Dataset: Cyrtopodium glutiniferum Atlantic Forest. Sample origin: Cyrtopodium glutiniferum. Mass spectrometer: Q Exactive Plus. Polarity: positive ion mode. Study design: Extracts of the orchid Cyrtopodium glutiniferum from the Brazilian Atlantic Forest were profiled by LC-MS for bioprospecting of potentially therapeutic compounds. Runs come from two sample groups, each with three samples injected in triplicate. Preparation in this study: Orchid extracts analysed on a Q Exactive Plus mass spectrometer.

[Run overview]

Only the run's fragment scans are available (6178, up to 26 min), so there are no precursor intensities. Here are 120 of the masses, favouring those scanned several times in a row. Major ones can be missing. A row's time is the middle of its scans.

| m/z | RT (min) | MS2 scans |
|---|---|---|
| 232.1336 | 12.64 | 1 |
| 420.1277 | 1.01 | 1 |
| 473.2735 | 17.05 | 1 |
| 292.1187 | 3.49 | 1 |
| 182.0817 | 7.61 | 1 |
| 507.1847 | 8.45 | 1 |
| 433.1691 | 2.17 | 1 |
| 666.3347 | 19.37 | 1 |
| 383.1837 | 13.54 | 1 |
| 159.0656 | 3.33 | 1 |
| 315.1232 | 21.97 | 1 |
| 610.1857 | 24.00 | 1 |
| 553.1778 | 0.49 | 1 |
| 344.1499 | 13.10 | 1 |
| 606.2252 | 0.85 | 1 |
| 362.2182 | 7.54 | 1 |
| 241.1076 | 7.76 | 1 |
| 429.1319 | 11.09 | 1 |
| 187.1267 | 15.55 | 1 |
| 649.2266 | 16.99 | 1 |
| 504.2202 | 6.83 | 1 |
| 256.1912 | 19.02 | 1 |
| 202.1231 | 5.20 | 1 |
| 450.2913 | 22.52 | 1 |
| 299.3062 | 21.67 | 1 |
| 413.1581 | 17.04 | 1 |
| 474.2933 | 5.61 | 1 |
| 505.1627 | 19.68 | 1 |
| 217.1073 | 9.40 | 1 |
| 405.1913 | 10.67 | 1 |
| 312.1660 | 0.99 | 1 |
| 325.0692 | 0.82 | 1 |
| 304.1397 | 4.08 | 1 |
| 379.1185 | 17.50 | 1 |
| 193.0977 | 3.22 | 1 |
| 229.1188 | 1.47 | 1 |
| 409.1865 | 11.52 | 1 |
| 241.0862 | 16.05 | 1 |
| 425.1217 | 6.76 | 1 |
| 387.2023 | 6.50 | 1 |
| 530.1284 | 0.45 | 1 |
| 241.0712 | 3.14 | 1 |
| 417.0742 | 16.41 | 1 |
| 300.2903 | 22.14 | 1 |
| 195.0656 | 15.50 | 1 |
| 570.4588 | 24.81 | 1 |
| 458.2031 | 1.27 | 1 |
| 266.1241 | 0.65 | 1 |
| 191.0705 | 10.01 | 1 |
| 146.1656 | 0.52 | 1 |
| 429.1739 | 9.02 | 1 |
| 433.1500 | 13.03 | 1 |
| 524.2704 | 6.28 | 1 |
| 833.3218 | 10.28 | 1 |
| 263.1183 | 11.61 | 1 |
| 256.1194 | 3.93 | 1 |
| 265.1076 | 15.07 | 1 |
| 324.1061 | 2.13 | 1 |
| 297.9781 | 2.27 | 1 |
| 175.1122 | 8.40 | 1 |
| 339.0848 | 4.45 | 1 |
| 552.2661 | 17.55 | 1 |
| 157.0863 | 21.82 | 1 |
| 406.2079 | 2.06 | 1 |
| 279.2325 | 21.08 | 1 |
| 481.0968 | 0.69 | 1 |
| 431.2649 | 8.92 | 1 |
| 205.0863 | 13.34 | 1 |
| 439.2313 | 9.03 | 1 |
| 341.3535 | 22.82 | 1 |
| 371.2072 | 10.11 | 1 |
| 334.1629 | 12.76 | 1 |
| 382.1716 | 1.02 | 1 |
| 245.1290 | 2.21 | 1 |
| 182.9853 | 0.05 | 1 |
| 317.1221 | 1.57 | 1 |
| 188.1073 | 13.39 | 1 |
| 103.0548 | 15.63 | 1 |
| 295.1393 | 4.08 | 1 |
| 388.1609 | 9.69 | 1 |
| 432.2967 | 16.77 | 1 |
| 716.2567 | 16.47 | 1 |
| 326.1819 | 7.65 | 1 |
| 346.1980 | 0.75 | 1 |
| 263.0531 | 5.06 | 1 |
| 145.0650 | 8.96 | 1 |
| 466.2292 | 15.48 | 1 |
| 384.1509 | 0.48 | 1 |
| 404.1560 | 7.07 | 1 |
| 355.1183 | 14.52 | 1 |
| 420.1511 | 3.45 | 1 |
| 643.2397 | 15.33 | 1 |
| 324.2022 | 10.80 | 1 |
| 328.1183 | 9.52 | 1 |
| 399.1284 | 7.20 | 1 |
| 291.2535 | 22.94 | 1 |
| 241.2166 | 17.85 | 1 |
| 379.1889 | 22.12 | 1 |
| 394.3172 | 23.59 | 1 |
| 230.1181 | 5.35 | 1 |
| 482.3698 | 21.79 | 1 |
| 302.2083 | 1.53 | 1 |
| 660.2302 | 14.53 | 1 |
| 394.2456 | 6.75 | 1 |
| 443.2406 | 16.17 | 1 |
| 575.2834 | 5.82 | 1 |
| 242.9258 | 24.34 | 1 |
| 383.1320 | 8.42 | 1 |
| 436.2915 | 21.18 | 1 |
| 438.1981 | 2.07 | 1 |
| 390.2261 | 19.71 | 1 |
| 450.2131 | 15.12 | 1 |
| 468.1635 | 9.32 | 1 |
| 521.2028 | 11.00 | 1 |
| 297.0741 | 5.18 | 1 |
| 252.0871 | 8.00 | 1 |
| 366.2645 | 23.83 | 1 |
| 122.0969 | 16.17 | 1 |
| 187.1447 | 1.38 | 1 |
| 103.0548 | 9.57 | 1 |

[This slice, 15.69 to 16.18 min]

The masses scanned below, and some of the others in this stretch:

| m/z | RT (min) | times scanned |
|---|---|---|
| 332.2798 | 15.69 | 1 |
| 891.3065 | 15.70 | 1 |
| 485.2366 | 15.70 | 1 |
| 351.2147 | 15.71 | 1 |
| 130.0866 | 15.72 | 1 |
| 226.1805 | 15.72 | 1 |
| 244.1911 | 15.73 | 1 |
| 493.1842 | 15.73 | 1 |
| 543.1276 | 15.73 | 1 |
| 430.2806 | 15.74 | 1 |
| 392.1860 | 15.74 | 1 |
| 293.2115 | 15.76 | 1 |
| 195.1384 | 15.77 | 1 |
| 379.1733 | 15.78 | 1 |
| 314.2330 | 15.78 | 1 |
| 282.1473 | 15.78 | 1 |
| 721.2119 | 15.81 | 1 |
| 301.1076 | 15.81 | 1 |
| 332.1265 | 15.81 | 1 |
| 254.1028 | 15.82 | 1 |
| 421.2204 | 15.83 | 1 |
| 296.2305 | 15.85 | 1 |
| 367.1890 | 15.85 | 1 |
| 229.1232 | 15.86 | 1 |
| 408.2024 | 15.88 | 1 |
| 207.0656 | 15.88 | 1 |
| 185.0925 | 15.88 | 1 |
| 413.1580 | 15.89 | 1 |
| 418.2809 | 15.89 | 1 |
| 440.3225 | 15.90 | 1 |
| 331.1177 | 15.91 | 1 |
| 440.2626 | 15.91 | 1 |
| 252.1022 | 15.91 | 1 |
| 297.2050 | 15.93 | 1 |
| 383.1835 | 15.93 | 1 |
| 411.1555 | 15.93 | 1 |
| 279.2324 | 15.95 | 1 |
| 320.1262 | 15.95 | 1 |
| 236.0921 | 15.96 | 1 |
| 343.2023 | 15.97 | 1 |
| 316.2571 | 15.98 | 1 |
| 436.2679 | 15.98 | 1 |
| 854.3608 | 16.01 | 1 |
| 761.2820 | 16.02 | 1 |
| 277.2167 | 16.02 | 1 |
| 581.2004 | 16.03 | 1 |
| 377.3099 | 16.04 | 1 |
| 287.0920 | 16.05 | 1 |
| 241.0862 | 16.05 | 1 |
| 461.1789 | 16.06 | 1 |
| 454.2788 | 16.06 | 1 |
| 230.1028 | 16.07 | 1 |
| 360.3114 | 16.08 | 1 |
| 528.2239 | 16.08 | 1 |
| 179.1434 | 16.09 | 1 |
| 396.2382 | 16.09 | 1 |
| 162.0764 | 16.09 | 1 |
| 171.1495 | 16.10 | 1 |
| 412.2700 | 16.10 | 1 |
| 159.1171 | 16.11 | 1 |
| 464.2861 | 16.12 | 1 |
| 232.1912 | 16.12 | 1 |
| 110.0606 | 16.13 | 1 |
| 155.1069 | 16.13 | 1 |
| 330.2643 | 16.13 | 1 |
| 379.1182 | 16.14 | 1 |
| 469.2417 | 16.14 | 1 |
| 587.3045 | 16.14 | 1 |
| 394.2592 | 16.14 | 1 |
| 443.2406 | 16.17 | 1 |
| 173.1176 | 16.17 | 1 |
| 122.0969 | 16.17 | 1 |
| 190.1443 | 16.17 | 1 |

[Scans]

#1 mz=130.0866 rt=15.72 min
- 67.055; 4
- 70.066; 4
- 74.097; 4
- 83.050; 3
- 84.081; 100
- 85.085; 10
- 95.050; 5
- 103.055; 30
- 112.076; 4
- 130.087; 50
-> C6H12NO2+; most likely C6H11NO2 as [M+H]+. No structure assigned.
Peak assignments: 130.087 = precursor; 95.050 = C6H7O+ (H2O + NH3 lost); 84.081 = C5H10N+ (CH2O2 lost); 74.097 = C4H12N+ (C2O2 lost); 70.066 = C4H8N+ (C2H4O2 lost); 67.055 = C5H7+ (CH5NO2 lost)

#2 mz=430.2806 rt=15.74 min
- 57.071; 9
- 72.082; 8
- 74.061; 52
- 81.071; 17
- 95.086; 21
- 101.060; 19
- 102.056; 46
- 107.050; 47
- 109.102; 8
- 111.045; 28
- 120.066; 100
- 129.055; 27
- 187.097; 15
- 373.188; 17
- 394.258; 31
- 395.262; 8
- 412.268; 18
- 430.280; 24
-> C22H40NO7+; most likely C22H39NO7 as [M+H]+. No structure assigned.
Peak assignments: 430.280 = precursor; 187.097 = C9H15O4+; 129.055 = C6H9O3+; 120.066 = C4H10NO3+; 111.045 = C6H7O2+; 109.102 = C8H13+; 107.050 = C7H7O+; 102.056 = C4H8NO2+; 101.060 = C5H9O2+; 95.086 = C7H11+; 81.071 = C6H9+; 74.061 = C3H8NO+; 72.082 = C4H10N+; 57.071 = C4H9+

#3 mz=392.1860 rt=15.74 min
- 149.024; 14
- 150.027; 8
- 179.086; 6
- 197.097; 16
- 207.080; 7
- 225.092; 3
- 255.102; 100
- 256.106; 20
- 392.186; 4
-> Small ions: 149.024 C8H5O3+. Candidate ion formulas, none certain: C16H30N3O6S+ 0.21. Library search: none.

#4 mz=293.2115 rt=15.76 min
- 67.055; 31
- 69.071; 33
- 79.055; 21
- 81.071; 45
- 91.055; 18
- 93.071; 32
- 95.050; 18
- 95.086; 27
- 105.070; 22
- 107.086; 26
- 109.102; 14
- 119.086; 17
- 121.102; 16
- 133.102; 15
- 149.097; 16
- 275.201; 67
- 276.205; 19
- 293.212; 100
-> The ion is C18H29O3+. Possibly formed in the source.
Peak assignments: 293.212 = precursor; 275.201 = C18H27O2+ (H2O lost); 149.097 = C10H13O+; 133.102 = C10H13+; 121.102 = C9H13+; 119.086 = C9H11+; 109.102 = C8H13+; 107.086 = C8H11+; 105.070 = C8H9+; 95.086 = C7H11+; 95.050 = C6H7O+; 93.071 = C7H9+; 91.055 = C7H7+; 81.071 = C6H9+; 79.055 = C6H7+; 69.071 = C5H9+; 67.055 = C5H7+

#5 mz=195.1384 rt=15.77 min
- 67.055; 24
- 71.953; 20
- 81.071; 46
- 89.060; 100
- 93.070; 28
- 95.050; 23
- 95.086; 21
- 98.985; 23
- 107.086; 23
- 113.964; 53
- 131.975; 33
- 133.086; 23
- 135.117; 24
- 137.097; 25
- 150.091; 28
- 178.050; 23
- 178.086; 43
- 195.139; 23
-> The ion is C12H19O2+. Possibly formed in the source.
Peak assignments: 195.139 = precursor; 137.097 = C9H13O+ (C3H6O lost); 135.117 = C10H15+ (C2H4O2 lost); 107.086 = C8H11+ (C4H8O2 lost); 95.086 = C7H11+; 95.050 = C6H7O+; 93.070 = C7H9+; 81.071 = C6H9+; 67.055 = C5H7+

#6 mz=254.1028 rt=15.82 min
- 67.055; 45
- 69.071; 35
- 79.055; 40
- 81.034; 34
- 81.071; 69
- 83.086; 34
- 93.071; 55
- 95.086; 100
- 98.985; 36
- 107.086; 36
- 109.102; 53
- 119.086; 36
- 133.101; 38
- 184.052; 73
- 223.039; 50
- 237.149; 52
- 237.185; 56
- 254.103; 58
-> Tentative composition C12H16NO5+.
Peak assignments: 254.103 = precursor; 184.052 = C12H8O2+•; 133.101 = C10H13+; 119.086 = C9H11+; 109.102 = C8H13+; 107.086 = C8H11+; 95.086 = C7H11+; 93.071 = C7H9+; 83.086 = C6H11+; 81.071 = C6H9+; 81.034 = C5H5O+; 79.055 = C6H7+; 69.071 = C5H9+; 67.055 = C5H7+

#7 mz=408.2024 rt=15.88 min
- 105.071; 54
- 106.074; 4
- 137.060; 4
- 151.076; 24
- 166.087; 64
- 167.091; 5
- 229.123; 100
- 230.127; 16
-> The ion is C21H30NO7+.
Peak assignments: 229.123 = C15H17O2+; 166.087 = C9H12NO2+; 151.076 = C9H11O2+; 137.060 = C8H9O2+; 105.071 = C8H9+

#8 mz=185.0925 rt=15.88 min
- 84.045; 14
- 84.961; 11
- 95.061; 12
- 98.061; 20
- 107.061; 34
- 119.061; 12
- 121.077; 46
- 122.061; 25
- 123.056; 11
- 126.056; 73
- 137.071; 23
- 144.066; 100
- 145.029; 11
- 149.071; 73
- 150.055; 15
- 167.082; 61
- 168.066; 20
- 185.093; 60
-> The ion is C8H13N2O3+.
Peak assignments: 185.093 = precursor; 168.066 = C8H10NO3+ (NH3 lost); 167.082 = C8H11N2O2+ (H2O lost); 150.055 = C8H8NO2+ (H2O + NH3 lost); 149.071 = C8H9N2O+ (2 H2O lost); 144.066 = C6H10NO3+ (C2H3N lost); 137.071 = C7H9N2O+ (CH4O2 lost); 126.056 = C6H8NO2+ (C2H5NO lost); 123.056 = C6H7N2O+ (C2H6O2 lost); 122.061 = C7H8NO+ (CH5NO2 lost); 121.077 = C7H9N2+ (CH2O2 + H2O lost); 119.061 = C7H7N2+; 107.061 = C6H7N2+ (C2H6O3 lost); 98.061 = C5H8NO+ (C3H5NO2 lost); 95.061 = C5H7N2+ (C3H6O3 lost); 84.045 = C4H6NO+

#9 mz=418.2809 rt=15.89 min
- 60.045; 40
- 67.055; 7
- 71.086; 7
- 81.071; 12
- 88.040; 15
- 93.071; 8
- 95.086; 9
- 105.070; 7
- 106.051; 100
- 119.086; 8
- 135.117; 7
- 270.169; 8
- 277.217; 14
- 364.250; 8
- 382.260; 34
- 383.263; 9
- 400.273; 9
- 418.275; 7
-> C21H40NO7+; most likely C21H39NO7 as [M+H]+. No structure assigned.
Peak assignments: 382.260 = C21H36NO5+ (2 H2O lost); 364.250 = C21H34NO4+ (3 H2O lost); 277.217 = C18H29O2+; 135.117 = C10H15+; 119.086 = C9H11+; 106.051 = C3H8NO3+; 105.070 = C8H9+; 95.086 = C7H11+; 93.071 = C7H9+; 88.040 = C3H6NO2+; 81.071 = C6H9+; 71.086 = C5H11+; 67.055 = C5H7+; 60.045 = C2H6NO+

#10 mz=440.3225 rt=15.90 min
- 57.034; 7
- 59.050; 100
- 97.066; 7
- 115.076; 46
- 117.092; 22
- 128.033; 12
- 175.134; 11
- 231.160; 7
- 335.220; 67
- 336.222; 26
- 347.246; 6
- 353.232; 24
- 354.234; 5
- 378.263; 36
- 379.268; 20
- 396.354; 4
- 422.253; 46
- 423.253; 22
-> Small ions: 117.092 C6H13O2+, 115.076 C6H11O2+, 97.066 C6H9O+. Formula: undetermined. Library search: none.

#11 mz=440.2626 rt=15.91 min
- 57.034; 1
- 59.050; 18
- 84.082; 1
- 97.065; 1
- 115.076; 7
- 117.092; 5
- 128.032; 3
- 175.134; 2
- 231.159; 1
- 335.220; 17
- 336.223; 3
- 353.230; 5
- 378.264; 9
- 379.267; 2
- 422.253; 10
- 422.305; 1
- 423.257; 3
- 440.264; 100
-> C21H39NNaO7+; most likely C21H39NO7 as [M+Na]+. No structure assigned.
Peak assignments: 440.264 = precursor; 422.253 = C21H37NNaO6+ (H2O lost); 378.264 = C20H37NNaO4+ (CH2O3 lost); 231.159 = C12H23O4+; 175.134 = C9H19O3+; 128.032 = C3H7NNaO3+; 117.092 = C6H13O2+; 115.076 = C6H11O2+; 97.065 = C6H9O+; 84.082 = C5H10N+; 59.050 = C3H7O+; 57.034 = C3H5O+

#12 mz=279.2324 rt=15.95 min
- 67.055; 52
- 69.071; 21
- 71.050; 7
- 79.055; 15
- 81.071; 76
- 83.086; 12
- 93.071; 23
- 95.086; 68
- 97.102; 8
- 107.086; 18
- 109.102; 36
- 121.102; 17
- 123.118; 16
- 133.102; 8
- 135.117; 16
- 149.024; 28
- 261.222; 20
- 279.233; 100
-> The ion is C18H31O2+.
Peak assignments: 279.233 = precursor; 261.222 = C18H29O+ (H2O lost); 135.117 = C10H15+; 133.102 = C10H13+; 123.118 = C9H15+; 121.102 = C9H13+; 109.102 = C8H13+; 107.086 = C8H11+; 97.102 = C7H13+; 95.086 = C7H11+; 93.071 = C7H9+; 83.086 = C6H11+; 81.071 = C6H9+; 79.055 = C6H7+; 71.050 = C4H7O+; 69.071 = C5H9+; 67.055 = C5H7+

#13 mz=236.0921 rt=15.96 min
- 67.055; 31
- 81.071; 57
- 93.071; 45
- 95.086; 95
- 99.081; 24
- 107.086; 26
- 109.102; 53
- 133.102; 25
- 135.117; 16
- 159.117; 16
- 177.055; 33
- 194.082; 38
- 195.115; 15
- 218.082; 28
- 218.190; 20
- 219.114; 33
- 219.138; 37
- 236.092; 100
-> The ion is C12H14NO4+.
Peak assignments: 236.092 = precursor; 218.082 = C12H12NO3+ (H2O lost); 194.082 = C10H12NO3+ (C2H2O lost); 177.055 = C10H9O3+ (C2H5NO lost); 133.102 = C10H13+; 107.086 = C8H11+; 99.081 = C6H11O+; 95.086 = C7H11+; 93.071 = C7H9+; 81.071 = C6H9+; 67.055 = C5H7+

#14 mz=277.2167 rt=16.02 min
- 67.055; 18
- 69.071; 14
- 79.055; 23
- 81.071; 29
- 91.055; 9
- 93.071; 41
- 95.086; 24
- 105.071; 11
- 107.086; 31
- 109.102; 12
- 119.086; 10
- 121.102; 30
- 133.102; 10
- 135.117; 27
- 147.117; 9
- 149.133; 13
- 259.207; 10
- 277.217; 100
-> The ion is C18H29O2+.
Peak assignments: 277.217 = precursor; 259.207 = C18H27O+ (H2O lost); 149.133 = C11H17+; 147.117 = C11H15+; 135.117 = C10H15+; 133.102 = C10H13+; 121.102 = C9H13+; 119.086 = C9H11+; 109.102 = C8H13+; 107.086 = C8H11+; 105.071 = C8H9+; 95.086 = C7H11+; 93.071 = C7H9+; 91.055 = C7H7+; 81.071 = C6H9+; 79.055 = C6H7+; 69.071 = C5H9+; 67.055 = C5H7+

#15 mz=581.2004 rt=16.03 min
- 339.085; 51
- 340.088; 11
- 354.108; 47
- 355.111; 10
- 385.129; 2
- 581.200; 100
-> C29H34NaO11+; most likely C29H34O11 as [M+Na]+. No structure assigned.
Peak assignments: 581.200 = precursor; 354.108 = C18H19NaO6+•; 339.085 = C17H16NaO6+

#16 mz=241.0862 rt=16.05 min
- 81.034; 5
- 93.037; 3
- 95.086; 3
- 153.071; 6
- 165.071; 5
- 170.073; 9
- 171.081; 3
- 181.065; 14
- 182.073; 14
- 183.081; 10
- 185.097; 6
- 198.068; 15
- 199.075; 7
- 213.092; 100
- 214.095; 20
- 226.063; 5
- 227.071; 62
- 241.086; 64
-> The ion is C15H13O3+.
Peak assignments: 241.086 = precursor; 227.071 = C14H11O3+ (CH2 lost); 213.092 = C14H13O2+ (CO lost); 198.068 = C13H10O2+•; 185.097 = C13H13O+ (C2O2 lost); 183.081 = C13H11O+ (C2H2O2 lost); 182.073 = C13H10O+•; 181.065 = C13H9O+ (C2H4O2 lost); 165.071 = C13H9+ (C2H4O3 lost); 153.071 = C12H9+ (C3H4O3 lost); 81.034 = C5H5O+

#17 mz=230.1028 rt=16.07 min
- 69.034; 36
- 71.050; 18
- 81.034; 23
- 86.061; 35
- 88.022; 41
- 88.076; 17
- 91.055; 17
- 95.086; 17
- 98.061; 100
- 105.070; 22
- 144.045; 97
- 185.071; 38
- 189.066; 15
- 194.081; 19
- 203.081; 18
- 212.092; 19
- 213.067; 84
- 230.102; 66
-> Tentative composition C10H16NO5+. A better scan would help confirm this.
Peak assignments: 230.102 = precursor; 212.092 = C10H14NO4+ (H2O lost); 144.045 = C9H6NO+; 105.070 = C8H9+; 98.061 = C5H8NO+; 95.086 = C7H11+; 91.055 = C7H7+; 88.076 = C4H10NO+; 86.061 = C4H8NO+; 81.034 = C5H5O+; 71.050 = C4H7O+; 69.034 = C4H5O+

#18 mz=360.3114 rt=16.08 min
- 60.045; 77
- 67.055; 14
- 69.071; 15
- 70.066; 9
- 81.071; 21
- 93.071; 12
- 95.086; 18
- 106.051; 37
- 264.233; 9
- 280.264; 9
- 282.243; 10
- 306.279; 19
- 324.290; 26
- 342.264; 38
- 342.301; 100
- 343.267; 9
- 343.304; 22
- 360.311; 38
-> C20H42NO4+; most likely C20H41NO4 as [M+H]+. No structure assigned.
Peak assignments: 360.311 = precursor; 342.301 = C20H40NO3+ (H2O lost); 280.264 = C18H34NO+; 264.233 = C17H30NO+; 106.051 = C3H8NO3+; 95.086 = C7H11+; 93.071 = C7H9+; 81.071 = C6H9+; 70.066 = C4H8N+; 69.071 = C5H9+; 67.055 = C5H7+; 60.045 = C2H6NO+

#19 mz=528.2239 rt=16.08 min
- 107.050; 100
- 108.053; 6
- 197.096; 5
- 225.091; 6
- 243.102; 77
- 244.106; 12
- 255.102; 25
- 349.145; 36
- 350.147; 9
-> C28H34NO9+; most likely C28H30O9 as [M+NH4]+. No structure assigned.
Peak assignments: 349.145 = C22H21O4+; 255.102 = C16H15O3+; 243.102 = C15H15O3+; 225.091 = C15H13O2+; 197.096 = C14H13O+; 107.050 = C7H7O+

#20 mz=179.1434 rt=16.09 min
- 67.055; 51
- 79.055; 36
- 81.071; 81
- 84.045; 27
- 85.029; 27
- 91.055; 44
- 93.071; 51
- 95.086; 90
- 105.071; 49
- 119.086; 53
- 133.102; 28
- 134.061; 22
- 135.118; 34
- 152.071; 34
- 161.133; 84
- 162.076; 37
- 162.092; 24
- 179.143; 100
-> The ion is C12H19O+.
Peak assignments: 179.143 = precursor; 161.133 = C12H17+ (H2O lost); 135.118 = C10H15+ (C2H4O lost); 133.102 = C10H13+ (C2H6O lost); 119.086 = C9H11+ (C3H8O lost); 105.071 = C8H9+ (C4H10O lost); 95.086 = C7H11+ (C5H8O lost); 93.071 = C7H9+ (C5H10O lost); 91.055 = C7H7+ (C5H12O lost); 81.071 = C6H9+ (C6H10O lost); 79.055 = C6H7+; 67.055 = C5H7+
Ranked candidates for C12H18O [M+H]+: 14% 7-Methyl-octahydro-1,4-methano-naphthalen-6-one, CC1CC2C3CCC(C3)C2CC1=O; 5% Bicyclo[4.3.0]nonan-2-one, 8-isopropylidene-, CC(C)=C1CC2CCCC(=O)C2C1; 4% 11-methyl-7-oxatetracyclo[6.3.1.01,6.04,11]dodecane, CC12CCC3CC14CCC2CC4O3; 4% 2-(cyclohexen-1-yl)cyclohexan-1-one, O=C1CCCCC1C1=CCCCC1; 73% something else

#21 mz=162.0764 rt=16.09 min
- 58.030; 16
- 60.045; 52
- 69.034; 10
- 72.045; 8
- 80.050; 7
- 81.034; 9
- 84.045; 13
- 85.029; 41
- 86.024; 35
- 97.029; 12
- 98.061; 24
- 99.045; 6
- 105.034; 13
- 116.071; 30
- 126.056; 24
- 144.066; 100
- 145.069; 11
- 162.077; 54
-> The ion is C6H12NO4+.
Peak assignments: 162.077 = precursor; 144.066 = C6H10NO3+ (H2O lost); 126.056 = C6H8NO2+ (2 H2O lost); 116.071 = C5H10NO2+ (CH2O2 lost); 99.045 = C5H7O2+ (CH5NO2 lost); 98.061 = C5H8NO+ (CH2O2 + H2O lost); 97.029 = C5H5O2+; 86.024 = C3H4NO2+ (C3H8O2 lost); 85.029 = C4H5O2+ (C2H7NO2 lost); 84.045 = C4H6NO+ (C2H6O3 lost); 81.034 = C5H5O+; 80.050 = C5H6N+; 72.045 = C3H6NO+ (C3H6O3 lost); 69.034 = C4H5O+ (C2H7NO3 lost); 60.045 = C2H6NO+; 58.030 = C2H4NO+
Ranked candidates: 11% 2-amino-3,4,5,6-tetrahydroxyhexanal, NC(C=O)C(O)C(O)C(O)CO as [M+H-H2O]+; 5% Glucosamine, NC1C(O)OC(CO)C(O)C1O as [M+H-H2O]+; 3% 3-amino-2,3-dideoxy-scyllo-inosose, NC1CC(=O)C(O)C(O)C1O as [M+H]+; 81% something else

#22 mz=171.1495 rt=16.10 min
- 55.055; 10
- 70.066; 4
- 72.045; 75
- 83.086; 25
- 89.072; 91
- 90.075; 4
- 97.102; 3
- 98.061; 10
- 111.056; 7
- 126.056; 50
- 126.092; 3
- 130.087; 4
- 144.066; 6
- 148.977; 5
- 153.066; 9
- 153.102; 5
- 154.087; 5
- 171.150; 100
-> C9H19N2O+; most likely C9H18N2O as [M+H]+. No structure assigned.
Peak assignments: 171.150 = precursor; 98.061 = C5H8NO+ (C4H11N lost); 89.072 = C3H9N2O+ (C6H10 lost); 83.086 = C6H11+ (C3H8N2O lost); 72.045 = C3H6NO+ (C6H13N lost); 70.066 = C4H8N+; 55.055 = C4H7+
Ranked candidates for C9H18N2O [M+H]+: 20% 3-Cyclohexyl-1,1-dimethylurea, CN(C)C(=O)NC1CCCCC1; 80% something else

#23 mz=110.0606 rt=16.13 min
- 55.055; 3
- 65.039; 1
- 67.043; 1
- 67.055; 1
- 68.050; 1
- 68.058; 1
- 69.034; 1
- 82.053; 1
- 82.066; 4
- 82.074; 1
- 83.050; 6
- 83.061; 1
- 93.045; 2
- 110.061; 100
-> The ion is C6H8NO+.
Peak assignments: 110.061 = precursor; 83.050 = C5H7O+ (HCN lost); 82.066 = C5H8N+ (CO lost); 69.034 = C4H5O+ (C2H3N lost); 68.050 = C4H6N+ (C2H2O lost); 67.055 = C5H7+ (HNCO lost); 65.039 = C5H5+ (CH3NO lost); 55.055 = C4H7+ (C2HNO lost)

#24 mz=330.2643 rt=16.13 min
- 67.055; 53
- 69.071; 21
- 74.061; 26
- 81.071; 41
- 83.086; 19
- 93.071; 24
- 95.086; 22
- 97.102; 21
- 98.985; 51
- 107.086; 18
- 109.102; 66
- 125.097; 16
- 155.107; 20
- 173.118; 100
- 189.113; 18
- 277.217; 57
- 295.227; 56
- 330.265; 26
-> The ion is C18H36NO4+.
Peak assignments: 330.265 = precursor; 295.227 = C18H31O3+ (H2O + NH3 lost); 277.217 = C18H29O2+ (2 H2O + NH3 lost); 189.113 = C9H17O4+; 173.118 = C9H17O3+; 155.107 = C9H15O2+; 125.097 = C8H13O+; 109.102 = C8H13+; 107.086 = C8H11+; 97.102 = C7H13+; 95.086 = C7H11+; 93.071 = C7H9+; 83.086 = C6H11+; 81.071 = C6H9+; 69.071 = C5H9+; 67.055 = C5H7+

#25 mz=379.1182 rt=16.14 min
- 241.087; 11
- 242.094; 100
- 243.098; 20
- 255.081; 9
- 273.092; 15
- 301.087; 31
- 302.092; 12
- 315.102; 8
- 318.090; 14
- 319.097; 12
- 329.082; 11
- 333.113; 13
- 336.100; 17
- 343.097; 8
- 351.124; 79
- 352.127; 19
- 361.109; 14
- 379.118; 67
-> C22H19O6+; most likely C22H18O6 as [M+H]+. No structure assigned.
Peak assignments: 379.118 = precursor; 361.109 = C22H17O5+ (H2O lost); 351.124 = C21H19O5+ (CO lost); 333.113 = C21H17O4+ (CH2O2 lost); 329.082 = C21H13O4+; 318.090 = C20H14O4+•; 301.087 = C20H13O3+ (C2H6O3 lost); 273.092 = C19H13O2+; 242.094 = C15H14O3+•; 241.087 = C15H13O3+

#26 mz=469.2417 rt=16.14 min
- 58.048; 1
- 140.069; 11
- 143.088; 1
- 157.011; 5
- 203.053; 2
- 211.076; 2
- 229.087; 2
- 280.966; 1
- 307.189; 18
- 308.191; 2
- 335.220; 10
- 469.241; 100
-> C22H38NaO9+; most likely C22H38O9 as [M+Na]+. No structure assigned.
Peak assignments: 469.241 = precursor; 307.189 = C16H28NaO4+; 229.087 = C14H13O3+; 211.076 = C14H11O2+; 203.053 = C6H12NaO6+; 157.011 = C4H6NaO5+

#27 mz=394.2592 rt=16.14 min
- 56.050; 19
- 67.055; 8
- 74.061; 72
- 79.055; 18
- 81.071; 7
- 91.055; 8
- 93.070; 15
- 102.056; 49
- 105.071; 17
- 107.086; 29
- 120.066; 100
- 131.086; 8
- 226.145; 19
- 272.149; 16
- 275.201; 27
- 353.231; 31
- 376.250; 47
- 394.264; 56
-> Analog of FA 18:3 amide of threonine; mass difference +13.9793, +O -H2. Likely C22H35NO5, observed as [M+H]+. The scaffold is a hypothesis.
Peak assignments: 394.264 = precursor; 376.250 = C22H34NO4+ (H2O lost); 131.086 = C10H11+; 120.066 = C4H10NO3+; 107.086 = C8H11+; 105.071 = C8H9+; 102.056 = C4H8NO2+; 93.070 = C7H9+; 91.055 = C7H7+; 81.071 = C6H9+; 79.055 = C6H7+; 74.061 = C3H8NO+; 67.055 = C5H7+; 56.050 = C3H6N+

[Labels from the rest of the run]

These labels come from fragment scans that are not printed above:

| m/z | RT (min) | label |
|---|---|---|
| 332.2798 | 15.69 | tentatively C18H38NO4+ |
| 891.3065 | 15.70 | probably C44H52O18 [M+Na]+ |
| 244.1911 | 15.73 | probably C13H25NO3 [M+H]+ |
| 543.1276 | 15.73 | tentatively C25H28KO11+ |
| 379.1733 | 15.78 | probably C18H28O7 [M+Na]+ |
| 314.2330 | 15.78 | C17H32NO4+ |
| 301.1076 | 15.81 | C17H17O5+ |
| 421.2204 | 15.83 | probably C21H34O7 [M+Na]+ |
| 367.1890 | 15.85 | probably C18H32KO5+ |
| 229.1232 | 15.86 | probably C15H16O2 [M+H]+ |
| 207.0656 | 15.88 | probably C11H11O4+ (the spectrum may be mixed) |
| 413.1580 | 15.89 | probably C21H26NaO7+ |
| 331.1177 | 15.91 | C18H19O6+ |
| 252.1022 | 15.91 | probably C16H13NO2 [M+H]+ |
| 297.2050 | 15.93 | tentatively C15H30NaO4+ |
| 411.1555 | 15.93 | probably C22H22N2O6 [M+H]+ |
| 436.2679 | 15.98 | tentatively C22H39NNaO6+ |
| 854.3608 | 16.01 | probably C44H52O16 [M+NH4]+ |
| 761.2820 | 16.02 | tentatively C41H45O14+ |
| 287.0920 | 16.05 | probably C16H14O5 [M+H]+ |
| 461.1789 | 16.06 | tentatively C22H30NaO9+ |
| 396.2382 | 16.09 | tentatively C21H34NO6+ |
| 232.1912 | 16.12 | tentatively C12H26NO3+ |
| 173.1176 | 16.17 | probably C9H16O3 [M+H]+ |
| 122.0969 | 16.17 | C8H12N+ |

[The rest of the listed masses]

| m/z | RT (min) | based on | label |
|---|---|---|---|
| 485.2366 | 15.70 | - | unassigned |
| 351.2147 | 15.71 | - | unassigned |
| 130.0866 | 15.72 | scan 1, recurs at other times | probably C6H11NO2 [M+H]+ (perhaps background, or a peak's tail) |
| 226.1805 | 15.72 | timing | probably [M+H-H2O]+ of the molecule that gives 244.1911 (C13H25NO3) |
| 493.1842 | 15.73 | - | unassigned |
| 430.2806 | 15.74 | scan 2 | probably C22H39NO7 [M+H]+ |
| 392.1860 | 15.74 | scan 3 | unassigned |
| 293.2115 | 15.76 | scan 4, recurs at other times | C18H29O3+ (perhaps background, or a peak's tail) |
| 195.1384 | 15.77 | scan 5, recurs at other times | C12H19O2+ (perhaps background, or a peak's tail) |
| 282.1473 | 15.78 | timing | probably [M+K]+ of the molecule that gives 244.1911 (C13H25NO3) |
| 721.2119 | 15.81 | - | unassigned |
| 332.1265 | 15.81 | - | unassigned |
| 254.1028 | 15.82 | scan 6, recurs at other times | tentatively C12H16NO5+ (perhaps background, or a peak's tail) |
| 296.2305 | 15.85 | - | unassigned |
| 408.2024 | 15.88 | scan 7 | C21H30NO7+ |
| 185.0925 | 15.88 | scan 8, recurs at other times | C8H13N2O3+ (perhaps background, or a peak's tail) |
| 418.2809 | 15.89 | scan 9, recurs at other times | probably C21H39NO7 [M+H]+ (perhaps background, or a peak's tail) |
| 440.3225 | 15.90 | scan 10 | unassigned |
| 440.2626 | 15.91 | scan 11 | probably C21H39NO7 [M+Na]+ |
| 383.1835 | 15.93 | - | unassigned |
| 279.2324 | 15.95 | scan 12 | C18H31O2+ |
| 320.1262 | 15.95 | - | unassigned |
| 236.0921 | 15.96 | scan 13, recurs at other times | C12H14NO4+ (perhaps background, or a peak's tail) |
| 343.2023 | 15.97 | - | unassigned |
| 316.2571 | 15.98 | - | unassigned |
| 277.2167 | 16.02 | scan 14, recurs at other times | C18H29O2+ (perhaps background, or a peak's tail) |
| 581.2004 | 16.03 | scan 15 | probably C29H34O11 [M+Na]+ |
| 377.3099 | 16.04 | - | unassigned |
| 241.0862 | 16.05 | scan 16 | C15H13O3+ |
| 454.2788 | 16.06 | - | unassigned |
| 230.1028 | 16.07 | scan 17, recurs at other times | tentatively C10H16NO5+ (perhaps background, or a peak's tail) |
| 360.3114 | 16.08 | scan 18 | probably C20H41NO4 [M+H]+ |
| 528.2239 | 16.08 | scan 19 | probably C28H30O9 [M+NH4]+ |
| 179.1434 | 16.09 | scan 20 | C12H19O+ |
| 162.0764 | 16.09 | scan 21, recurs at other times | C6H12NO4+ (perhaps background, or a peak's tail) |
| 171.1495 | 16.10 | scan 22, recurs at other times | probably C9H18N2O [M+H]+ (perhaps background, or a peak's tail) |
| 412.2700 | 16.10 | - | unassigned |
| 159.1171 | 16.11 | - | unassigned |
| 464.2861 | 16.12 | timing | probably [M+NH4]+ of the molecule that gives 469.2417 (C22H38O9) |
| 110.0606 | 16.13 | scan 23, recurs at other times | C6H8NO+ (perhaps background, or a peak's tail) |
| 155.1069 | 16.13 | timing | probably [M+H-H2O]+ of the molecule that gives 173.1176 (C9H16O3) |
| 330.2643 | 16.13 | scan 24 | C18H36NO4+ |
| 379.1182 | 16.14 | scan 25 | probably C22H18O6 [M+H]+ |
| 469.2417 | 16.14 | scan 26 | probably C22H38O9 [M+Na]+ |
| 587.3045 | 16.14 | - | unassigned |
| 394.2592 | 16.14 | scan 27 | probably C22H35NO5 [M+H]+ |
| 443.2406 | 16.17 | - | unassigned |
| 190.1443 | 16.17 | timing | probably [M+NH4]+ of the molecule that gives 173.1176 (C9H16O3) |

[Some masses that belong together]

- At 15.73 min, 3 masses probably come from one molecule, C13H25NO3: 244.1911 [M+H]+, 282.1473 [M+K]+ and 226.1805 [M+H-H2O]+.
- At 16.14 min, 2 masses probably come from one molecule, C22H38O9: 469.2417 [M+Na]+ and 464.2861 [M+NH4]+.
- At 16.17 min, 3 masses probably come from one molecule, C9H16O3: 173.1176 [M+H]+, 190.1443 [M+NH4]+ and 155.1069 [M+H-H2O]+.